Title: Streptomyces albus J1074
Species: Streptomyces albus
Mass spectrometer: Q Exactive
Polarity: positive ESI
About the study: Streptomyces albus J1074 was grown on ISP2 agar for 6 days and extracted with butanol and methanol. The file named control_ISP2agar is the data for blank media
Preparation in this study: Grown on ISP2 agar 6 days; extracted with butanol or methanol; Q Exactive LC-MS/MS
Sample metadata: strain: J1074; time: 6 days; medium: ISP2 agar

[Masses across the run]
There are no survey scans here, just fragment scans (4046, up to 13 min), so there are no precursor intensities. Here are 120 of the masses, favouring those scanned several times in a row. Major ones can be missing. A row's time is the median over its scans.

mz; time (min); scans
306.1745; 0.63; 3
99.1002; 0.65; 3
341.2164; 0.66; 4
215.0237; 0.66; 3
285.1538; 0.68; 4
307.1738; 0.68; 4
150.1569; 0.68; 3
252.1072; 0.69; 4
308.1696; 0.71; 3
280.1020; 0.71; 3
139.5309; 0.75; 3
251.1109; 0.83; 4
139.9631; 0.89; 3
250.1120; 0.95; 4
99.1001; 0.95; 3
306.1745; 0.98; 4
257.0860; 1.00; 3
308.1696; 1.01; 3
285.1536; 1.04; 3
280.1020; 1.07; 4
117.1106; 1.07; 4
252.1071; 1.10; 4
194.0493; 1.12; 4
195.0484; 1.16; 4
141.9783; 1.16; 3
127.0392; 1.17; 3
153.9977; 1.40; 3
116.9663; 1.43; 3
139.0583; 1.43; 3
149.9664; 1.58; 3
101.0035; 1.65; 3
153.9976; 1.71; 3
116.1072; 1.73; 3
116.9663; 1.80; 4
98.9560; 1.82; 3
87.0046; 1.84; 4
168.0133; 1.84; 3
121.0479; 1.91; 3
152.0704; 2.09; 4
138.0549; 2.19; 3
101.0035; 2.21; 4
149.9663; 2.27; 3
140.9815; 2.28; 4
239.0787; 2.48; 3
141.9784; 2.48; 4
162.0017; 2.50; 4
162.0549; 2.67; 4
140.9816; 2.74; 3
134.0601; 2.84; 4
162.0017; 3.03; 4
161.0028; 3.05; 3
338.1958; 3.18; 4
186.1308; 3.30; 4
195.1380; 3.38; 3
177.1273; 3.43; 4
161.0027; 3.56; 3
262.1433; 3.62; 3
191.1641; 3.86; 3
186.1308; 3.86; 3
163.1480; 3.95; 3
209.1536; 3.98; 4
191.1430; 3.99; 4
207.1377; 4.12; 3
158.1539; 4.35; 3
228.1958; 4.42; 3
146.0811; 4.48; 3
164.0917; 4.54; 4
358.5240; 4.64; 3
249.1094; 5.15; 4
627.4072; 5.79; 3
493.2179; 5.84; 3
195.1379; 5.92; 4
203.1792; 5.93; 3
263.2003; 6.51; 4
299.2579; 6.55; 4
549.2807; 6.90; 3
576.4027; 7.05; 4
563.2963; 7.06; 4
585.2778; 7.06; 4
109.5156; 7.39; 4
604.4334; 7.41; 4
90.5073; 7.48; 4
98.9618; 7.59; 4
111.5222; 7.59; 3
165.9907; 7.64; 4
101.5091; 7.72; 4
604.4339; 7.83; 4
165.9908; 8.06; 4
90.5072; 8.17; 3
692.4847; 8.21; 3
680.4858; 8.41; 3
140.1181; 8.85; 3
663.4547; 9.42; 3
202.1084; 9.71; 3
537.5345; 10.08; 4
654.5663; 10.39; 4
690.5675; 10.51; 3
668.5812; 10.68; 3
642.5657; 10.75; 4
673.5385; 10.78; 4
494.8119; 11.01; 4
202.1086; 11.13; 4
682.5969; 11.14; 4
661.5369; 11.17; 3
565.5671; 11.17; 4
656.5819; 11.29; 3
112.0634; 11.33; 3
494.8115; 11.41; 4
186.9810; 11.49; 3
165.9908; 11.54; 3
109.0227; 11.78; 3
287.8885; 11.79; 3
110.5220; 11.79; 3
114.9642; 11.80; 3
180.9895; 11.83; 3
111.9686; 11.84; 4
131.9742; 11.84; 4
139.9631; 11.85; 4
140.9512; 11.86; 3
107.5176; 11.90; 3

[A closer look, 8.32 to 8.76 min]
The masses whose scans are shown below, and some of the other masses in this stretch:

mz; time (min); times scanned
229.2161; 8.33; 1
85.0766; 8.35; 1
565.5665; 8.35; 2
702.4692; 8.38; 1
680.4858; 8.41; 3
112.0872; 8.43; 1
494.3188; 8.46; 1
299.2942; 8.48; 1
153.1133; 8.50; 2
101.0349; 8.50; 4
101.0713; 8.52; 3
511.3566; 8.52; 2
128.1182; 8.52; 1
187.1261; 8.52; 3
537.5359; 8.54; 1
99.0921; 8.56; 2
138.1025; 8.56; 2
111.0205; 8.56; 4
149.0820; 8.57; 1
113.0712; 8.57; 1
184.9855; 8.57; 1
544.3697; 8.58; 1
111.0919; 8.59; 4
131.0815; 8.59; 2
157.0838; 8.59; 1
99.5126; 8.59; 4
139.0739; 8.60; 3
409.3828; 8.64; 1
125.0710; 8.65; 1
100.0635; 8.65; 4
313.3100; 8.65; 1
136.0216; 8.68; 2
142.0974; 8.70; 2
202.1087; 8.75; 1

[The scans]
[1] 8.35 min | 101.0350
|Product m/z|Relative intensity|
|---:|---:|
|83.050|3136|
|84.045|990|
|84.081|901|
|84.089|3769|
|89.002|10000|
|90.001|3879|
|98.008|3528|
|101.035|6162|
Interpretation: No annotation.

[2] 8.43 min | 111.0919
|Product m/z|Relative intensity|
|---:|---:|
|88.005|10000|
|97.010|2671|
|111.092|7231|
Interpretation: Best ion formula, uncertain: C6H11N2+. Some main peaks are unassigned, so the spectrum may be mixed.

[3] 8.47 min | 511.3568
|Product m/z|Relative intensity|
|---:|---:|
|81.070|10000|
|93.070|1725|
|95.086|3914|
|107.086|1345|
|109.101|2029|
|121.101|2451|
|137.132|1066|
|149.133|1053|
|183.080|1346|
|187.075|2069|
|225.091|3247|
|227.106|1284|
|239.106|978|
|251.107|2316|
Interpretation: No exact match. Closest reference: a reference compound, CC(=O)c1ccc(C#CC2(O)CCC3(C)C(CCC4C3CCC3(C)C(C(C)=O)CCC43)C2)cc1 ([M+H-H2O]+ 443.2945), shifted by +68.0626 (+C5H8). 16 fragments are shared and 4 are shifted. Ion formula C36H47O2+. The scaffold is a hypothesis.
Assigned peaks: 81.070: C6H9+ | 93.070: C7H9+ | 95.086: C7H11+ | 107.086: C8H11+ | 109.101: C8H13+ | 121.101: C9H13+ | 137.132: C10H17+ | 149.133: C11H17+ | 183.080: C13H11O+ | 187.075: C12H11O2+ | 225.091: C15H13O2+ | 227.106: C15H15O2+ | 239.106: C16H15O2+ | 251.107: C17H15O2+

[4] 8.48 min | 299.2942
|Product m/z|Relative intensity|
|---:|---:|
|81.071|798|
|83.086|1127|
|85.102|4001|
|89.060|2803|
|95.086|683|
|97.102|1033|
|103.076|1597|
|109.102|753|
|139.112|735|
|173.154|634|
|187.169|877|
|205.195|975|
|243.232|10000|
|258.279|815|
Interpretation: Tentatively the lipid FA 15:0 ester of butanol (C19H38O2, [M+H]+).
Assigned peaks: 81.071: C6H9+ | 83.086: C6H11+ | 85.102: C6H13+ | 95.086: C7H11+ | 97.102: C7H13+ | 103.076: C5H11O2+ | 109.102: C8H13+ | 139.112: C9H15O+ | 173.154: C10H21O2+ | 187.169: C11H23O2+ | 243.232: C15H31O2+

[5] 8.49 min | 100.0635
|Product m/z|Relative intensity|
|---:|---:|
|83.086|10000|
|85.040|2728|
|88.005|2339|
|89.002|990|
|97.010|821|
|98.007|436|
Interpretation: Fragments with one fitting formula: 85.040 C3H5N2O+.

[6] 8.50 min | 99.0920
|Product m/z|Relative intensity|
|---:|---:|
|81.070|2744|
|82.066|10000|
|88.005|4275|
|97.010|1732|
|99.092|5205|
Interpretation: Best ion formula, uncertain: C5H11N2+.
Assigned peaks: 82.066: C5H8N+ | 99.092: C5H11N2+ precursor

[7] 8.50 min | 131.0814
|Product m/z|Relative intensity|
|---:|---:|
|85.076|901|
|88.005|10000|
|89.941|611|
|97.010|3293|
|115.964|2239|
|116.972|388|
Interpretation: Best ion formula, uncertain: C5H11N2O2+. Some main peaks are unassigned, so the spectrum may be mixed.

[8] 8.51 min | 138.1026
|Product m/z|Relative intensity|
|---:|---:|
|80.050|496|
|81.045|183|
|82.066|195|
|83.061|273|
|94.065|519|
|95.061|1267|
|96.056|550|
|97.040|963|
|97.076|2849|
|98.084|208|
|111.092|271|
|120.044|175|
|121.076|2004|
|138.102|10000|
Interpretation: Ion formula C7H12N3+; adduct and structure open.
Assigned peaks: 80.050: C5H6N+ | 81.045: C4H5N2+ | 82.066: C5H8N+ | 83.061: C4H7N2+ | 94.065: C6H8N+ | 95.061: C5H7N2+ | 96.056: C4H6N3+ | 97.076: C5H9N2+ | 111.092: C6H11N2+ | 121.076: C7H9N2+ | 138.102: C7H12N3+ precursor

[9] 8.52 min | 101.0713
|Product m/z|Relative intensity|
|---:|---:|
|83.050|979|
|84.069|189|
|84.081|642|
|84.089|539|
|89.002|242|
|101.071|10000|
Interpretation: Unassigned.

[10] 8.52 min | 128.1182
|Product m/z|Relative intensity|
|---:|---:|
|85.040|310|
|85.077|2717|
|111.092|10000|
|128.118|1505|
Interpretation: Ion C6H14N3+, likely [M+H]+ of C6H13N3; structure open.
Assigned peaks: 85.077: C4H9N2+ | 111.092: C6H11N2+ | 128.118: C6H14N3+ precursor

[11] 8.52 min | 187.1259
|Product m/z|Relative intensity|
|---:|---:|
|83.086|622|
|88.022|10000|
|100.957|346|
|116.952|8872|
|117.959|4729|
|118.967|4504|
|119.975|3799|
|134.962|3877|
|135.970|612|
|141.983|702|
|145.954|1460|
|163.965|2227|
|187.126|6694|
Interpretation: Tentatively 3-cyclohexyl-1,1-dimethylthiourea, CN(C)C(=S)NC1CCCCC1 (C9H18N2S, [M+H]+). Some main peaks are unassigned, so the spectrum may be mixed.

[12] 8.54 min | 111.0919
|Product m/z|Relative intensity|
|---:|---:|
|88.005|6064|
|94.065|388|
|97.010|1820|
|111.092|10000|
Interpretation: Best ion formula, uncertain: C6H11N2+. This scan alone may not settle the call.

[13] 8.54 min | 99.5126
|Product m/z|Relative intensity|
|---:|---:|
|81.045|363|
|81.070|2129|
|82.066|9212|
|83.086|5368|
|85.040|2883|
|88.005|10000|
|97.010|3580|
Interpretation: No annotation.

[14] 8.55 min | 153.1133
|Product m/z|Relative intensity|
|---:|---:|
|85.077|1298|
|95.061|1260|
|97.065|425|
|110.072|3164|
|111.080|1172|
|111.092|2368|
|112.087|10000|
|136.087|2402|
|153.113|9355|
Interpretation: Ion formula C7H13N4+; adduct and structure open. This scan alone may not settle the call.
Assigned peaks: 85.077: C4H9N2+ | 95.061: C5H7N2+ | 110.072: C5H8N3+ | 111.092: C6H11N2+ | 112.087: C5H10N3+ | 136.087: C7H10N3+ | 153.113: C7H13N4+ precursor

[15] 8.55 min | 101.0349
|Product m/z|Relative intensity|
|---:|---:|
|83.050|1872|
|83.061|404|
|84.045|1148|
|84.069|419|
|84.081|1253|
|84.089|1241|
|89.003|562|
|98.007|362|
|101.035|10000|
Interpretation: Best ion formula, uncertain: C3H5N2O2+. This spectrum alone may not be enough to confirm it.

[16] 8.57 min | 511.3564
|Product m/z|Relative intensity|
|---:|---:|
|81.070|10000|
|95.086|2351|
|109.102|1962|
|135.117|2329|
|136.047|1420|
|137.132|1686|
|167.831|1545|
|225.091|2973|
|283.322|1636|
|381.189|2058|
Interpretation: Best ion formula, uncertain: C36H47O2+.
Assigned peaks: 81.070: C6H9+ | 95.086: C7H11+ | 109.102: C8H13+ | 135.117: C10H15+ | 137.132: C10H17+ | 225.091: C15H13O2+
Structure candidates for C36H46O2 [M+H]+, most likely first: CC(C)=CCCC(C)=CCCC(C)=CCCC(C)=CCC12C(=O)c3ccccc3C(=O)C1(C)C1C=CC2C1 (0.17) | something else (0.83)

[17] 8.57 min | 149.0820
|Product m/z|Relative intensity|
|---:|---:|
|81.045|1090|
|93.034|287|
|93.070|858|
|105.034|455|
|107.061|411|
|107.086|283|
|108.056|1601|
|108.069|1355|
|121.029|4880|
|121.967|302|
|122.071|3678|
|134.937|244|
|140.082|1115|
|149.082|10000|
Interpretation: Ion formula C7H9N4+; adduct and structure open.
Assigned peaks: 81.045: C4H5N2+ | 107.061: C6H7N2+ | 108.056: C5H6N3+ | 108.069: C6H8N2+• | 122.071: C6H8N3+ | 149.082: C7H9N4+ precursor

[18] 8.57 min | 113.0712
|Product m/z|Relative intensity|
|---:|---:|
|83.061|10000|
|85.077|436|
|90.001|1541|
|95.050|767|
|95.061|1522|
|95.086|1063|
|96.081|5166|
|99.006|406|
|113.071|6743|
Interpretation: Ion C5H9N2O+, likely [M+H]+ of C5H8N2O; structure open.
Assigned peaks: 83.061: C4H7N2+ | 85.077: C4H9N2+ | 95.061: C5H7N2+ | 113.071: C5H9N2O+ precursor
Structure candidates for C5H8N2O [M+H]+, most likely first: (1-methylpyrazol-4-yl)methanol, Cn1cc(CO)cn1 (0.07) | 2H-pyrimidin-1-ylmethanol, OCN1C=CC=NC1 (0.05) | (2-methylpyrazol-3-yl)methanol, Cn1nccc1CO (0.04) | (4-methylpyrazol-1-yl)methanol, Cc1cnn(CO)c1 (0.04) | something else (0.80)

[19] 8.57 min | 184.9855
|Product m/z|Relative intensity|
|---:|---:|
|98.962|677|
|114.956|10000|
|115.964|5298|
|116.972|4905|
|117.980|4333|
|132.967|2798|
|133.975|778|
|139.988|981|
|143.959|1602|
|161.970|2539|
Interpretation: Reads as inorganic or metal-containing ion.

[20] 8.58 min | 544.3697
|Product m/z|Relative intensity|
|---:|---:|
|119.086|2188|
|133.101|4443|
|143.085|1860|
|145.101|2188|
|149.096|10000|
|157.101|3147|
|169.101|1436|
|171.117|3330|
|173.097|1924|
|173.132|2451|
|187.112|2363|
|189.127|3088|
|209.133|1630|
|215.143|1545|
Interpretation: Fragments with one fitting formula: 171.117 C13H15+, 169.101 C13H13+, 157.101 C12H13+, 149.096 C10H13O+, 145.101 C11H13+, 143.085 C11H11+, 133.101 C10H13+, 119.086 C9H11+.

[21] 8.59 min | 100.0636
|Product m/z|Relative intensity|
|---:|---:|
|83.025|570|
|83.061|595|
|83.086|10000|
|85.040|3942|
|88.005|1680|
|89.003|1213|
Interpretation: Fragments with one fitting formula: 85.040 C3H5N2O+, 83.061 C4H7N2+.

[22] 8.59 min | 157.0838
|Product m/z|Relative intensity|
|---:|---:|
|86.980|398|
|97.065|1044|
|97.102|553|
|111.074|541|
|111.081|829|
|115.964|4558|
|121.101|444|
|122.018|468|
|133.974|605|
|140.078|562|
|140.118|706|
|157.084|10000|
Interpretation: Not annotated.

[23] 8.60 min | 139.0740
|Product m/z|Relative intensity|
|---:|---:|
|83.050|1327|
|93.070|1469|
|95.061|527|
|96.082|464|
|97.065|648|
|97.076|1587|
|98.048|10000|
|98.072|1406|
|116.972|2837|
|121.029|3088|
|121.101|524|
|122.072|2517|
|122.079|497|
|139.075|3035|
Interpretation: Fragments with one fitting formula: 122.072 C6H8N3+, 98.072 C4H8N3+, 97.076 C5H9N2+, 97.065 C6H9O+, 95.061 C5H7N2+, 93.070 C7H9+, 83.050 C5H7O+.

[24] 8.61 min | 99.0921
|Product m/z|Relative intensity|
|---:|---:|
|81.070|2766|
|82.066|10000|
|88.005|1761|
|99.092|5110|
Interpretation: Best ion formula, uncertain: C5H11N2+.
Assigned peaks: 82.066: C5H8N+ | 99.092: C5H11N2+ precursor

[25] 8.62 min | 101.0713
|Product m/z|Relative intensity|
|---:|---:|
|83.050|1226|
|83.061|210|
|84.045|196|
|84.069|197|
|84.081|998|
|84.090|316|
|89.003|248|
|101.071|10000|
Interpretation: Best ion formula, uncertain: C4H9N2O+. This spectrum alone may not be enough to confirm it.

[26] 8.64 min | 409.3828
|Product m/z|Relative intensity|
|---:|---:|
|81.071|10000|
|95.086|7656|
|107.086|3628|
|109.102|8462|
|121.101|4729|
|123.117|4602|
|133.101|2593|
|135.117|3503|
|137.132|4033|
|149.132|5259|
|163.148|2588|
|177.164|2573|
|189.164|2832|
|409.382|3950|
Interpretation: Ion formula C30H49+; adduct and structure open.
Assigned peaks: 81.071: C6H9+ | 95.086: C7H11+ | 107.086: C8H11+ | 109.102: C8H13+ | 121.101: C9H13+ | 123.117: C9H15+ | 133.101: C10H13+ | 135.117: C10H15+ | 137.132: C10H17+ | 149.132: C11H17+ | 163.148: C12H19+ | 177.164: C13H21+ | 189.164: C14H21+ | 409.382: C30H49+ precursor

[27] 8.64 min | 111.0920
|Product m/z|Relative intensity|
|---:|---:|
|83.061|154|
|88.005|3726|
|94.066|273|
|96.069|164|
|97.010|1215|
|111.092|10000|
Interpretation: Best ion formula, uncertain: C6H11N2+. This scan alone may not settle the call.

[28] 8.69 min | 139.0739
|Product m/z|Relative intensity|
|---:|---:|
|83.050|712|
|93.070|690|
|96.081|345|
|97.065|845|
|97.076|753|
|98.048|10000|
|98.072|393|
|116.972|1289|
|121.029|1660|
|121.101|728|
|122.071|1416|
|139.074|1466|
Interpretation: Fragments with one fitting formula: 122.071 C6H8N3+, 97.076 C5H9N2+, 93.070 C7H9+, 83.050 C5H7O+.

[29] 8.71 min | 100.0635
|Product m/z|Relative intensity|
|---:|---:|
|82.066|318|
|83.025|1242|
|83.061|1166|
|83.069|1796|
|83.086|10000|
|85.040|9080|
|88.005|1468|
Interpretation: Fragments with one fitting formula: 85.040 C3H5N2O+, 83.061 C4H7N2+.

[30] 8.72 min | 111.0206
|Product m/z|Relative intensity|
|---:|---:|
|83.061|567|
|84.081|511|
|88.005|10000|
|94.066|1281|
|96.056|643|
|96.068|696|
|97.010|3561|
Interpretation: Not annotated.

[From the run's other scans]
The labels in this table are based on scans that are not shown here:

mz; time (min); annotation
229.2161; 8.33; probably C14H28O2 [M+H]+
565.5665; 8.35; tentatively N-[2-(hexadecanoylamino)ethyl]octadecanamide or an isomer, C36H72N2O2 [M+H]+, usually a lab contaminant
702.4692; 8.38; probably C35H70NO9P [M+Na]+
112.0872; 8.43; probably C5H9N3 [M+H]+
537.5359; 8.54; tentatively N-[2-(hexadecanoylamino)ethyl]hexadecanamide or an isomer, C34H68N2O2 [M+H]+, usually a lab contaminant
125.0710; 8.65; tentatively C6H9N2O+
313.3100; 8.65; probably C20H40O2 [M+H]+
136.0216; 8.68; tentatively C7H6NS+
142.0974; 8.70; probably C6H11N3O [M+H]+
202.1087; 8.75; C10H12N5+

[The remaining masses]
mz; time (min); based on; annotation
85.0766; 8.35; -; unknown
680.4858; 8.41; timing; probably [M+H]+ of the molecule that gives 702.4692 (C35H70NO9P)
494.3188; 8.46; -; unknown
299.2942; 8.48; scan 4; tentatively FA 15:0 ester of butanol, C19H38O2 [M+H]+
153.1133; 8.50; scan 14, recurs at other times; probably C7H13N4+ (perhaps background, or a peak's tail)
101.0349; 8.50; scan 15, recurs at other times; tentatively C3H5N2O2+ (perhaps background, or a peak's tail)
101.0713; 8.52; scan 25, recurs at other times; tentatively C4H9N2O+ (perhaps background, or a peak's tail)
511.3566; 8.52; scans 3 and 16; C36H47O2+
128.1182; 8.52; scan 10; probably C6H13N3 [M+H]+
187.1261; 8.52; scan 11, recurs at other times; tentatively 3-cyclohexyl-1,1-dimethylthiourea, C9H18N2S [M+H]+ (the spectrum may be mixed) (perhaps background, or a peak's tail)
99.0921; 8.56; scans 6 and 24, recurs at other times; tentatively C5H11N2+ (perhaps background, or a peak's tail)
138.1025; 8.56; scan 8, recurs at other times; C7H12N3+ (perhaps background, or a peak's tail)
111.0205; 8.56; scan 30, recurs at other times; unknown (perhaps background, or a peak's tail)
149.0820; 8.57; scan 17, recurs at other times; C7H9N4+ (perhaps background, or a peak's tail)
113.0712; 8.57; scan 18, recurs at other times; probably C5H8N2O [M+H]+ (perhaps background, or a peak's tail)
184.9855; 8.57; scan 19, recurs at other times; probably an inorganic or metal-containing ion (perhaps background, or a peak's tail)
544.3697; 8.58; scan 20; unknown
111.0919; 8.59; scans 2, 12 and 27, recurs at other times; tentatively C6H11N2+ (the spectrum may be mixed) (perhaps background, or a peak's tail)
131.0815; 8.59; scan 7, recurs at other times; tentatively C5H11N2O2+ (the spectrum may be mixed) (perhaps background, or a peak's tail)
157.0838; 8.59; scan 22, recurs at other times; unknown (perhaps background, or a peak's tail)
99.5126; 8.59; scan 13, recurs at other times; unknown (perhaps background, or a peak's tail)
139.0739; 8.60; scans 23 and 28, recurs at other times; unknown (perhaps background, or a peak's tail)
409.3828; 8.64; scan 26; C30H49+
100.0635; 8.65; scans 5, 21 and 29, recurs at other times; unknown (perhaps background, or a peak's tail)

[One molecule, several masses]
- At 8.38 min, 2 masses probably come from one molecule, C35H70NO9P: 702.4692 [M+Na]+ and 680.4858 [M+H]+.